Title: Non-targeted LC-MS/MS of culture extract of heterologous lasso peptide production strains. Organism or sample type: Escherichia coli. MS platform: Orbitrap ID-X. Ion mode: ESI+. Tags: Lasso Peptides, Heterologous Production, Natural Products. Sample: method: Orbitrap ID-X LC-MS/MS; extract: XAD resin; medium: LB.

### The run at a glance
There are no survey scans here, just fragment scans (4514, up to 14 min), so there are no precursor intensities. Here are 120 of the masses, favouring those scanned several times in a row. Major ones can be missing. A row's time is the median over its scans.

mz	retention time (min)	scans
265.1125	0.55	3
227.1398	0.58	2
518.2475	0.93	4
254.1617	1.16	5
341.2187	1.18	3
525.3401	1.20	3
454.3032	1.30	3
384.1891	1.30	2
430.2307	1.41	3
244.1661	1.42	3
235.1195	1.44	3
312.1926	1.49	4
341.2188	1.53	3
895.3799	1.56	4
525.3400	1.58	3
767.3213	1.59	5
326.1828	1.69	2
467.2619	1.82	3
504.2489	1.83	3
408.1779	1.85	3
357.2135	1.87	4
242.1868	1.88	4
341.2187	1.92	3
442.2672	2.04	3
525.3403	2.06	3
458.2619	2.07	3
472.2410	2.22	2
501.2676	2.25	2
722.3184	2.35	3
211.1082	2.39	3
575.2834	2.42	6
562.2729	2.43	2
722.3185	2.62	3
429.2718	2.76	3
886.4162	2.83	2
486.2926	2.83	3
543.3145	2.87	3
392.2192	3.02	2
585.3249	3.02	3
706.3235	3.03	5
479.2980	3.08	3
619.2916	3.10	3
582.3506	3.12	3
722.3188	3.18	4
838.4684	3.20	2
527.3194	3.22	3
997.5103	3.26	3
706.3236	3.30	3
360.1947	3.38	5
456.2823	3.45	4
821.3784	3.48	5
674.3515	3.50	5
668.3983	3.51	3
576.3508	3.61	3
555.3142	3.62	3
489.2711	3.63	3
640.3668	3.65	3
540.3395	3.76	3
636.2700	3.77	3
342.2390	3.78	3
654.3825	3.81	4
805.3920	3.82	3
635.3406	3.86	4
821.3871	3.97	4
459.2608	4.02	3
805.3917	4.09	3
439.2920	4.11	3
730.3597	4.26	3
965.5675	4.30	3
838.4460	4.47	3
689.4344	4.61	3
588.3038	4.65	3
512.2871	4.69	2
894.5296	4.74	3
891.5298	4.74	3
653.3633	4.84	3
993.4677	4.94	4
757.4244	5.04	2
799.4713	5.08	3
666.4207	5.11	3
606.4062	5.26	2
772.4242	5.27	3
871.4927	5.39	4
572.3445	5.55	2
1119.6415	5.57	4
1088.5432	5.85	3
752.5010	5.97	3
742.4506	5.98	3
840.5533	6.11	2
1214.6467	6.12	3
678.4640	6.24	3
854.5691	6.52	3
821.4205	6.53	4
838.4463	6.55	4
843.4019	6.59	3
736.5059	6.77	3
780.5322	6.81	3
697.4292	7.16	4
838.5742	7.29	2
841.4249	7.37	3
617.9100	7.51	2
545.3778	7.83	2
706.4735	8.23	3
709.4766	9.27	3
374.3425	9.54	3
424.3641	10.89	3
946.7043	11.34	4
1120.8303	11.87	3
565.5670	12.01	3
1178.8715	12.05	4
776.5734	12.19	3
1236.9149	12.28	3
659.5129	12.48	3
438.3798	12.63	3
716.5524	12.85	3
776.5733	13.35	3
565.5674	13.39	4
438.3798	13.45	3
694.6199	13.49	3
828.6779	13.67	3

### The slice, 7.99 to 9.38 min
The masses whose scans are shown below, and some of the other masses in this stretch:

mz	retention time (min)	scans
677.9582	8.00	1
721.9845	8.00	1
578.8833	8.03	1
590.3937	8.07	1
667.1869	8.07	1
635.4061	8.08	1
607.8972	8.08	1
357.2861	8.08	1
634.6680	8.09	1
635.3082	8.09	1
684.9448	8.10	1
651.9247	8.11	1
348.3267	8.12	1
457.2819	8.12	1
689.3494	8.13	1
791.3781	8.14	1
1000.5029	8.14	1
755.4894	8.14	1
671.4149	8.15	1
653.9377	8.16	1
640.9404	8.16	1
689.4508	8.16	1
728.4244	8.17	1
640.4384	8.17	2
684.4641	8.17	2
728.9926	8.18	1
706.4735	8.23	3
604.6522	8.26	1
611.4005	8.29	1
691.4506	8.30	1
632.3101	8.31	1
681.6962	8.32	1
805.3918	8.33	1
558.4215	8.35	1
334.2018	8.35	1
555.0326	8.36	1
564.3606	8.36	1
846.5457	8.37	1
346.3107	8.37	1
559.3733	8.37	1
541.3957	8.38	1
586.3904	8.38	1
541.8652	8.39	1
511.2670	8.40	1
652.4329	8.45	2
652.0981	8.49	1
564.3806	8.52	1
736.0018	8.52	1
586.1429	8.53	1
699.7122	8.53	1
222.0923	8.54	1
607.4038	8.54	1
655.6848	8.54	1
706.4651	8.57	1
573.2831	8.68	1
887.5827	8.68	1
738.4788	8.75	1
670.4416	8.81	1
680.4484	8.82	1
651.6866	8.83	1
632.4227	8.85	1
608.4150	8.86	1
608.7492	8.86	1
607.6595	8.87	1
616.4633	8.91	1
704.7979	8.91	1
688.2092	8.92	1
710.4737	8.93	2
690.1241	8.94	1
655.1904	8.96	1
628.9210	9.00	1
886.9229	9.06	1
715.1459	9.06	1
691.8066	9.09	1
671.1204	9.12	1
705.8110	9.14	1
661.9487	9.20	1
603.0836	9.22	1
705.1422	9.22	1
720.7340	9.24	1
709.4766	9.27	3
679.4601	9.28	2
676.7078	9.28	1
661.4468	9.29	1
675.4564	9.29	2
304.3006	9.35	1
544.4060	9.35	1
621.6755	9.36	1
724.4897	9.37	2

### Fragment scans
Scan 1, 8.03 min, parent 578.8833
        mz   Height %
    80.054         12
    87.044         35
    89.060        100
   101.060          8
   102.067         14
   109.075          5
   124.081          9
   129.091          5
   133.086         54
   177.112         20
Small ions: 133.086 C6H13O3+, 129.091 C7H13O2+, 89.060 C4H9O2+, 87.044 C4H7O2+. No formula scored well. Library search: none.

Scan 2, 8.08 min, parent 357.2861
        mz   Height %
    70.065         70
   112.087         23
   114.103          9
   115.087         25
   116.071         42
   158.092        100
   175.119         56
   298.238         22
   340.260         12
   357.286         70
[M+H]+, C18H36N4O3, CCCCCCCCCCCC(=O)NC(CCCNC(=N)N)C(=O)O, Arg-C12:0 [level 2] Chain, branch and double-bond positions are not determined.
Peaks: 70.065 C4H8N+; 112.087 C5H10N3+; 114.103 C5H12N3+; 115.087 C5H11N2O+; 116.071 C5H10NO2+; 158.092 C6H12N3O2+; 175.119 C6H15N4O2+; 298.238 C17H32NO3+; 340.260 C18H34N3O3+; 357.286 precursor

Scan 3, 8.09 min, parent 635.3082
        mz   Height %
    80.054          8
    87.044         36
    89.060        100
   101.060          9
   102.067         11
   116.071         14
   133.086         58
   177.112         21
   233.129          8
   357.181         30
Tentative composition C34H43N4O8+. The call may need more than this one scan. Estimated probability 0.67.
Peaks: 87.044 C4H7O2+; 101.060 C5H9O2+; 116.071 C5H10NO2+; 233.129 C13H17N2O2+; 357.181 C20H25N2O4+

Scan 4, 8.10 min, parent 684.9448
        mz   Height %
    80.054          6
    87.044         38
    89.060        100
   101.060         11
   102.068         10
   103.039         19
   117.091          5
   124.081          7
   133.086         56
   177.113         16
Small ions: 133.086 C6H13O3+, 117.091 C6H13O2+, 103.039 C4H7O3+, 101.060 C5H9O2+, 89.060 C4H9O2+, 87.044 C4H7O2+. No formula scored well. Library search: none.

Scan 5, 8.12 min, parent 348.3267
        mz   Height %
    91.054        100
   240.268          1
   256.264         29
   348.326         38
Ion C23H42NO+, likely [M]+ of C23H42NO; structure open. Estimated probability 0.90.
Chance of each structure for C23H42NO [M]+: CCCCCCCCCCCCC(O)C[N+](C)(C)Cc1ccccc1 (in silico), p=16%; not listed, p=84%
Peaks: 91.054 C7H7+; 256.264 C16H34NO+; 348.326 precursor

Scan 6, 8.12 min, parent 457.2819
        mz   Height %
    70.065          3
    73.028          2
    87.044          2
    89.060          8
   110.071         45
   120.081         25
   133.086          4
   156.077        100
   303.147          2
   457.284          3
Ion formula C25H37N4O4+; adduct and structure open. Estimated probability 1.00.
Peaks: 110.071 C5H8N3+; 120.081 C8H10N+; 156.077 C6H10N3O2+; 457.284 precursor

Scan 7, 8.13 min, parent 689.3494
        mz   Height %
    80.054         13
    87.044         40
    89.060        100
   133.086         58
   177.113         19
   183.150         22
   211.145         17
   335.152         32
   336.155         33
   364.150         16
Small ions: 133.086 C6H13O3+, 89.060 C4H9O2+, 87.044 C4H7O2+. No formula scored well. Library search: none.

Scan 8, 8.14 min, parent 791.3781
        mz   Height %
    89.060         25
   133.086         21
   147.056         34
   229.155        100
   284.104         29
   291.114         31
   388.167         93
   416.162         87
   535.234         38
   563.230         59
Small ions: 133.086 C6H13O3+, 89.060 C4H9O2+. No formula scored well. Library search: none.

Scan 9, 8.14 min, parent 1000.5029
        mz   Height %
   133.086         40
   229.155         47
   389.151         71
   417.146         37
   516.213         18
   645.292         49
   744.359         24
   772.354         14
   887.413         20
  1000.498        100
Small ions: 133.086 C6H13O3+. No formula scored well. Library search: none.

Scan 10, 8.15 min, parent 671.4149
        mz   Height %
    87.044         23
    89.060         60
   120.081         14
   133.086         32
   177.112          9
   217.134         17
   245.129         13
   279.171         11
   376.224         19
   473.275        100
Tentatively CC(C)CC(NC(=O)C(Cc1ccccc1)NC(=O)C1CCCN1C(=O)C1CCCN1C(=O)C(NC(=O)C(N)C(C)C)C(C)C)C(=O)O or a related isomer (C35H54N6O7, [M+H]+). Estimated probability 0.51.
Chance of each structure for C35H54N6O7 [M+H]+: CC(C)CC(NC(=O)C(Cc1ccccc1)NC(=O)C1CCCN1C(=O)C1CCCN1C(=O)C(NC(=O)C(N)C(C)C)C(C)C)C(=O)O, p=26%; CCC(C)C(NC(=O)C(Cc1ccccc1)NC(=O)C1CCCN1C(=O)C1CCCN1C(=O)C(NC(=O)C(N)C(C)C)C(C)C)C(=O)O (in silico), p=6%; not listed, p=68%
Peaks: 87.044 C4H7O2+; 120.081 C8H10N+; 217.134 C13H17N2O+; 245.129 C14H17N2O2+; 279.171 C15H23N2O3+; 376.224 C20H30N3O4+; 473.275 C25H37N4O5+

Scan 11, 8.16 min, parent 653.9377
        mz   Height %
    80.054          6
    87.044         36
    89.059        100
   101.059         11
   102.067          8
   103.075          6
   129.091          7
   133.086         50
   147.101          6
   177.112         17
Small ions: 89.059 C4H9O2+, 87.044 C4H7O2+. No formula scored well. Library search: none.

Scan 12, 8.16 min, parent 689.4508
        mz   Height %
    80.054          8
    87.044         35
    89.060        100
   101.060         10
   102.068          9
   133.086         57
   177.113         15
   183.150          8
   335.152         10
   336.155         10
Small ions: 133.086 C6H13O3+, 101.060 C5H9O2+, 89.060 C4H9O2+, 87.044 C4H7O2+. No formula scored well. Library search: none.

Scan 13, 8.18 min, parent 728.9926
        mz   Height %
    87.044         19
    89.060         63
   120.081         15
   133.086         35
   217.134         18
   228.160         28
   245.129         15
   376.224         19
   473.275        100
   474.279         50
Small ions: 133.086 C6H13O3+, 120.081 C8H10N+, 89.060 C4H9O2+, 87.044 C4H7O2+. No formula scored well. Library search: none.

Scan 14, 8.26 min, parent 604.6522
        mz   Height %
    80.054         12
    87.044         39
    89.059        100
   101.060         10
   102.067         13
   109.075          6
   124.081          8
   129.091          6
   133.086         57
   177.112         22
Small ions: 133.086 C6H13O3+, 129.091 C7H13O2+, 89.059 C4H9O2+, 87.044 C4H7O2+. No formula scored well. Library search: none.

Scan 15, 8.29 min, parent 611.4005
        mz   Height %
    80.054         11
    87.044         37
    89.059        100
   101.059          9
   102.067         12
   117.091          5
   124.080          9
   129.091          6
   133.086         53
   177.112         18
Small ions: 133.086 C6H13O3+, 89.059 C4H9O2+, 87.044 C4H7O2+. Ranked ion formulas (unconfirmed): C30H59O12+ 0.47. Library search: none.

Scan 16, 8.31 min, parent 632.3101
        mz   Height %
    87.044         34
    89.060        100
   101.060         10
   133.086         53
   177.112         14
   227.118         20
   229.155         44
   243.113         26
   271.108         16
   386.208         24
Small ions: 133.086 C6H13O3+, 101.060 C5H9O2+, 89.060 C4H9O2+, 87.044 C4H7O2+. No formula scored well. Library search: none.

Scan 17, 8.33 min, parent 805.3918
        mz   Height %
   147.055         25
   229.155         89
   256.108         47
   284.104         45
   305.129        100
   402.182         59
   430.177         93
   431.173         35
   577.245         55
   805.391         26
Ion C45H53N6O8+, likely [M+H]+ of C45H52N6O8; structure open. Estimated probability 0.95.
Peaks: 147.055 C8H7N2O+; 229.155 C11H21N2O3+; 256.108 C14H14N3O2+; 284.104 C15H14N3O3+; 305.129 C19H17N2O2+; 402.182 C24H24N3O3+; 430.177 C25H24N3O4+; 431.173 C24H23N4O4+; 577.245 C34H33N4O5+; 805.391 precursor

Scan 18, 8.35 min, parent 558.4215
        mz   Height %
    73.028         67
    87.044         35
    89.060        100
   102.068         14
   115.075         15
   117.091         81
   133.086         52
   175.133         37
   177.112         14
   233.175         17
Ion C27H60NO10+, likely [M+NH4]+ of C27H56O10; structure open. Estimated probability 0.96.
Peaks: 73.028 C3H5O2+; 87.044 C4H7O2+; 89.060 C4H9O2+; 115.075 C6H11O2+; 117.091 C6H13O2+; 133.086 C6H13O3+; 175.133 C9H19O3+; 177.112 C8H17O4+; 233.175 C12H25O4+

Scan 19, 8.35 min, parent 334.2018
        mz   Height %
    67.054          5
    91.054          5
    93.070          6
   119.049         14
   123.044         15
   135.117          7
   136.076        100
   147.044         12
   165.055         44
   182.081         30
Ion C19H28NO4+, likely [M+H]+ of C19H27NO4; structure open. Estimated probability 0.98.
Peaks: 67.054 C5H7+; 91.054 C7H7+; 93.070 C7H9+; 119.049 C8H7O+; 123.044 C7H7O2+; 135.117 C10H15+; 136.076 C8H10NO+; 147.044 C9H7O2+; 165.055 C9H9O3+; 182.081 C9H12NO3+

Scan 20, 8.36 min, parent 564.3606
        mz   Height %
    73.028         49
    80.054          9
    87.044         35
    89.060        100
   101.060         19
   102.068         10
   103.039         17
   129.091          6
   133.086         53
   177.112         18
[M+NH4]+ of C24H50O13, probably dodecaethylene glycol, OCCOCCOCCOCCOCCOCCOCCOCCOCCOCCOCCOCCO. Estimated probability 0.75.
Chance of each structure for C24H50O13 [M+NH4]+: dodecaethylene glycol, OCCOCCOCCOCCOCCOCCOCCOCCOCCOCCOCCOCCO, p=75%; not listed, p=25%
Peaks: 73.028 C3H5O2+; 87.044 C4H7O2+; 89.060 C4H9O2+; 101.060 C5H9O2+; 103.039 C4H7O3+; 129.091 C7H13O2+; 133.086 C6H13O3+; 177.112 C8H17O4+

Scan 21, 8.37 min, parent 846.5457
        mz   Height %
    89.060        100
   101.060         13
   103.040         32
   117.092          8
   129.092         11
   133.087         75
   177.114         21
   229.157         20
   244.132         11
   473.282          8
Small ions: 117.092 C6H13O2+, 103.040 C4H7O3+, 101.060 C5H9O2+, 89.060 C4H9O2+. No formula scored well. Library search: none.

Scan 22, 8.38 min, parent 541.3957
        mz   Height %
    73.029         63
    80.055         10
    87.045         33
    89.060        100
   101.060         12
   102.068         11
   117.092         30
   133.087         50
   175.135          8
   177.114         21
Elutes with scan 18, and the two masses fit one molecule, C27H56O10, as [M+NH4]+ there and [M+H]+ here. So this ion is probably C27H57O10+.
Peaks: 73.029 C3H5O2+; 87.045 C4H7O2+; 89.060 C4H9O2+; 101.060 C5H9O2+; 117.092 C6H13O2+; 133.087 C6H13O3+

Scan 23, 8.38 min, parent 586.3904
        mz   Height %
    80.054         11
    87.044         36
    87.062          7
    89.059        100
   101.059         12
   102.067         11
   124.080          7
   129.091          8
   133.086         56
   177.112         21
Small ions: 89.059 C4H9O2+, 87.044 C4H7O2+. No formula scored well. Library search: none.

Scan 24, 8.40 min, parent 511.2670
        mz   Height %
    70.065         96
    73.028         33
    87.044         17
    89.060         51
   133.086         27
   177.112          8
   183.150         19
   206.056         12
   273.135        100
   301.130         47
Tentative composition C26H35N6O5+. Estimated probability 0.57.
Peaks: 70.065 C4H8N+; 73.028 C3H5O2+; 87.044 C4H7O2+; 183.150 C10H19N2O+; 206.056 C9H8N3O3+; 273.135 C14H17N4O2+; 301.130 C15H17N4O3+

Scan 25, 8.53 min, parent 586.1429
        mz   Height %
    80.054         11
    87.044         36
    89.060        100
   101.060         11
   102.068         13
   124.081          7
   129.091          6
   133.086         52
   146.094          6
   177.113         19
Ranked ion formulas (unconfirmed): C24H28NO16+ 0.55. The first would be C24H24O16 as [M+NH4]+. Under C24H28NO16+: assigned product ions: 177.113 C8H17O4+, 133.086 C6H13O3+, 129.091 C7H13O2+, 101.060 C5H9O2+, 89.060 C4H9O2+, 87.044 C4H7O2+. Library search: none.

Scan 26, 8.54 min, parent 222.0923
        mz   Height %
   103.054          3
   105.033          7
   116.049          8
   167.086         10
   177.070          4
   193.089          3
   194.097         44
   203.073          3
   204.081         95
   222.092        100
Ion C15H12NO+, likely [M+H]+ of C15H11NO; structure open. Estimated probability 0.98.
Chance of each structure for C15H11NO [M+H]+: 3-benzylidene-1H-indol-2-one, O=C1Nc2ccccc2C1=Cc1ccccc1, p=21%; 10H-benzo[d][1]benzazocin-11-one, O=C1C=c2ccccc2=Cc2ccccc2N1, p=19%; not listed, p=60%
Peaks: 105.033 C7H5O+; 116.049 C8H6N+; 167.086 C13H11+; 177.070 C14H9+; 194.097 C14H12N+; 204.081 C15H10N+; 222.092 precursor

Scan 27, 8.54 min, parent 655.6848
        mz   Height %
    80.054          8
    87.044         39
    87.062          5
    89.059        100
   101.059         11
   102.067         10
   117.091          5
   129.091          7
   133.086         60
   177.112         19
Small ions: 133.086 C6H13O3+, 89.059 C4H9O2+, 87.044 C4H7O2+. No formula scored well. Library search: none.

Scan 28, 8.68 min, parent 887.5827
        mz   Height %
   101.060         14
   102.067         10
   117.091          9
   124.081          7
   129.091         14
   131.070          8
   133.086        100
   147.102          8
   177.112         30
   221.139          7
Small ions: 147.102 C7H15O3+, 133.086 C6H13O3+, 131.070 C6H11O3+, 129.091 C7H13O2+, 117.091 C6H13O2+. No formula scored well. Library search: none.

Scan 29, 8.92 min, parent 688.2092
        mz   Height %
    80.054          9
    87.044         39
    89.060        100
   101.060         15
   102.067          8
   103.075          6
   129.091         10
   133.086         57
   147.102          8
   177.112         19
Ion C29H38NO18+; neutral C29H34O18, RDBE 13; structure open.
Peaks: 87.044 C4H7O2+; 89.060 C4H9O2+; 101.060 C5H9O2+; 103.075 C5H11O2+; 129.091 C7H13O2+; 133.086 C6H13O3+; 147.102 C7H15O3+; 177.112 C8H17O4+

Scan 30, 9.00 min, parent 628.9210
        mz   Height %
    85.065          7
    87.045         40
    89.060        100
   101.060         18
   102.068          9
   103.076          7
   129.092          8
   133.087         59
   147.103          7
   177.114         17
Small ions: 103.076 C5H11O2+, 101.060 C5H9O2+, 89.060 C4H9O2+, 87.045 C4H7O2+, 85.065 C5H9O+. No formula scored well. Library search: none.

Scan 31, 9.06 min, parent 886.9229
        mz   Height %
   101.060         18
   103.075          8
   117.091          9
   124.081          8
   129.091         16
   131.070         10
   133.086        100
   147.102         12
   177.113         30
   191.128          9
Small ions: 147.102 C7H15O3+, 133.086 C6H13O3+, 131.070 C6H11O3+, 129.091 C7H13O2+, 117.091 C6H13O2+, 103.075 C5H11O2+, 101.060 C5H9O2+. No formula scored well. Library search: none.

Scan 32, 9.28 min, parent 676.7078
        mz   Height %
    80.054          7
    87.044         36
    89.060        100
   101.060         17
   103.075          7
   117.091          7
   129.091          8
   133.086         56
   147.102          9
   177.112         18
Small ions: 147.102 C7H15O3+, 133.086 C6H13O3+, 129.091 C7H13O2+, 117.091 C6H13O2+, 103.075 C5H11O2+, 101.060 C5H9O2+, 89.060 C4H9O2+, 87.044 C4H7O2+. No formula scored well. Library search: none.

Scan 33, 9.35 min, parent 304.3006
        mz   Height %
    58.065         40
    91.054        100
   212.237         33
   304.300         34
[M]+ of C21H38N: Benzododecinium, CCCCCCCCCCCC[N+](C)(C)Cc1ccccc1, or an isomer much like it. Estimated probability 0.97. Class: Benzene and substituted derivatives.
Peaks: 58.065 C3H8N+; 91.054 C7H7+; 212.237 C14H30N+; 304.300 precursor

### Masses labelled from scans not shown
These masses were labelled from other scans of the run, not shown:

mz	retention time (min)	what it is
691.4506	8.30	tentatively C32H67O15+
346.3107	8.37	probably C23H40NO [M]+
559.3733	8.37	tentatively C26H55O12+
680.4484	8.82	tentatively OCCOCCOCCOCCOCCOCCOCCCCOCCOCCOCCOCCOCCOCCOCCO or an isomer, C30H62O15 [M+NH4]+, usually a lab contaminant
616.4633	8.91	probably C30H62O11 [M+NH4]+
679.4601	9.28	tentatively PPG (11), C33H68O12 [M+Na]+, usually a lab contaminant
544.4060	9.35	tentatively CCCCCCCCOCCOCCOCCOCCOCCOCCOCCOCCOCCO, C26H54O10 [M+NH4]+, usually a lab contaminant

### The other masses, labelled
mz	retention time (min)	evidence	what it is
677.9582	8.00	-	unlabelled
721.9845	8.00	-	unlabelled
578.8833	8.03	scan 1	unlabelled
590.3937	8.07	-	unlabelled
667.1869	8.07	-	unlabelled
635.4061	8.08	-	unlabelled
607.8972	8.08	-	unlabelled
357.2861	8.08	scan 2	putatively Arg-C12:0 or an isomer, C18H36N4O3 [M+H]+
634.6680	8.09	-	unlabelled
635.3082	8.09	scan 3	tentatively C34H43N4O8+
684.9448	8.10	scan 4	unlabelled
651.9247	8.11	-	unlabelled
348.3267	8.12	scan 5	probably C23H42NO [M]+
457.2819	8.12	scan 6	C25H37N4O4+
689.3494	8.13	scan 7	unlabelled
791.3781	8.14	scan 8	unlabelled
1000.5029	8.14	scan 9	unlabelled
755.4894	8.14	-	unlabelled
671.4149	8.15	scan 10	tentatively CC(C)CC(NC(=O)C(Cc1ccccc1)NC(=O)C1CCCN1C(=O)C1CCCN1C(=O)C(NC(=O)C(N)C(C)C)C(C)C)C(=O)O or an isomer, C35H54N6O7 [M+H]+
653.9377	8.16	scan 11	unlabelled
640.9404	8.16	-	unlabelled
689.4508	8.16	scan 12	unlabelled
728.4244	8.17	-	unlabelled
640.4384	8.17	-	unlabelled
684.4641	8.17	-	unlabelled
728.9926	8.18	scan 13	unlabelled
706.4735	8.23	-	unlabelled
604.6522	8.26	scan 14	unlabelled
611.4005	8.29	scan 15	unlabelled
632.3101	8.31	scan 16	unlabelled
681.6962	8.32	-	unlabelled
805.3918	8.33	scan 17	probably C45H52N6O8 [M+H]+
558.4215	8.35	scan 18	probably C27H56O10 [M+NH4]+
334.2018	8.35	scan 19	probably C19H27NO4 [M+H]+
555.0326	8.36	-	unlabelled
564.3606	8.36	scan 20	likely dodecaethylene glycol, C24H50O13 [M+NH4]+, usually a lab contaminant
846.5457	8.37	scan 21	unlabelled
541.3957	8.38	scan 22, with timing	probably [M+H]+ of the molecule that gives 558.4215 (C27H56O10)
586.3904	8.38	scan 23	unlabelled
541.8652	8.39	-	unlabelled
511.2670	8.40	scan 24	tentatively C26H35N6O5+
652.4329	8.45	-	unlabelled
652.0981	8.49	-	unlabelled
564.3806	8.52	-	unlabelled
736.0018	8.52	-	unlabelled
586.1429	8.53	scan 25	unlabelled
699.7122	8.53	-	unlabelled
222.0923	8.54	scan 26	probably C15H11NO [M+H]+
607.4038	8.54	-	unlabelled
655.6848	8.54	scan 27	unlabelled
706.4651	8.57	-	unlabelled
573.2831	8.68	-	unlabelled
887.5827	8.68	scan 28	unlabelled
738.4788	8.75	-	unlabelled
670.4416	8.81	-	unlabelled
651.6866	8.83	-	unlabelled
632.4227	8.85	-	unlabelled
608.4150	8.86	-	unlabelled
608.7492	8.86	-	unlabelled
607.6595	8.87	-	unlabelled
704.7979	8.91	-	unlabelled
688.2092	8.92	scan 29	C29H38NO18+
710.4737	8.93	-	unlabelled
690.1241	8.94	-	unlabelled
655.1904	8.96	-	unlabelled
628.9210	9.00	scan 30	unlabelled
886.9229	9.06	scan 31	unlabelled
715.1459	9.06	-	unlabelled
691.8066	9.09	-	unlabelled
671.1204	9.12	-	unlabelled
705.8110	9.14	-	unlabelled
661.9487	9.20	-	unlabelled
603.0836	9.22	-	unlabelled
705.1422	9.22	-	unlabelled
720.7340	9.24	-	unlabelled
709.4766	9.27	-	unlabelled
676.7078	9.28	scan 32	unlabelled
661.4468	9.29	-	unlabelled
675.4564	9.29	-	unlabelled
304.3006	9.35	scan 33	Benzododecinium or an isomer, C21H38N [M]+, usually a lab contaminant
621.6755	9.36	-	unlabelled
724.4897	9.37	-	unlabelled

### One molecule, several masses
- At 8.35 min, 2 masses probably come from one molecule, C27H56O10: 558.4215 [M+NH4]+ and 541.3957 [M+H]+.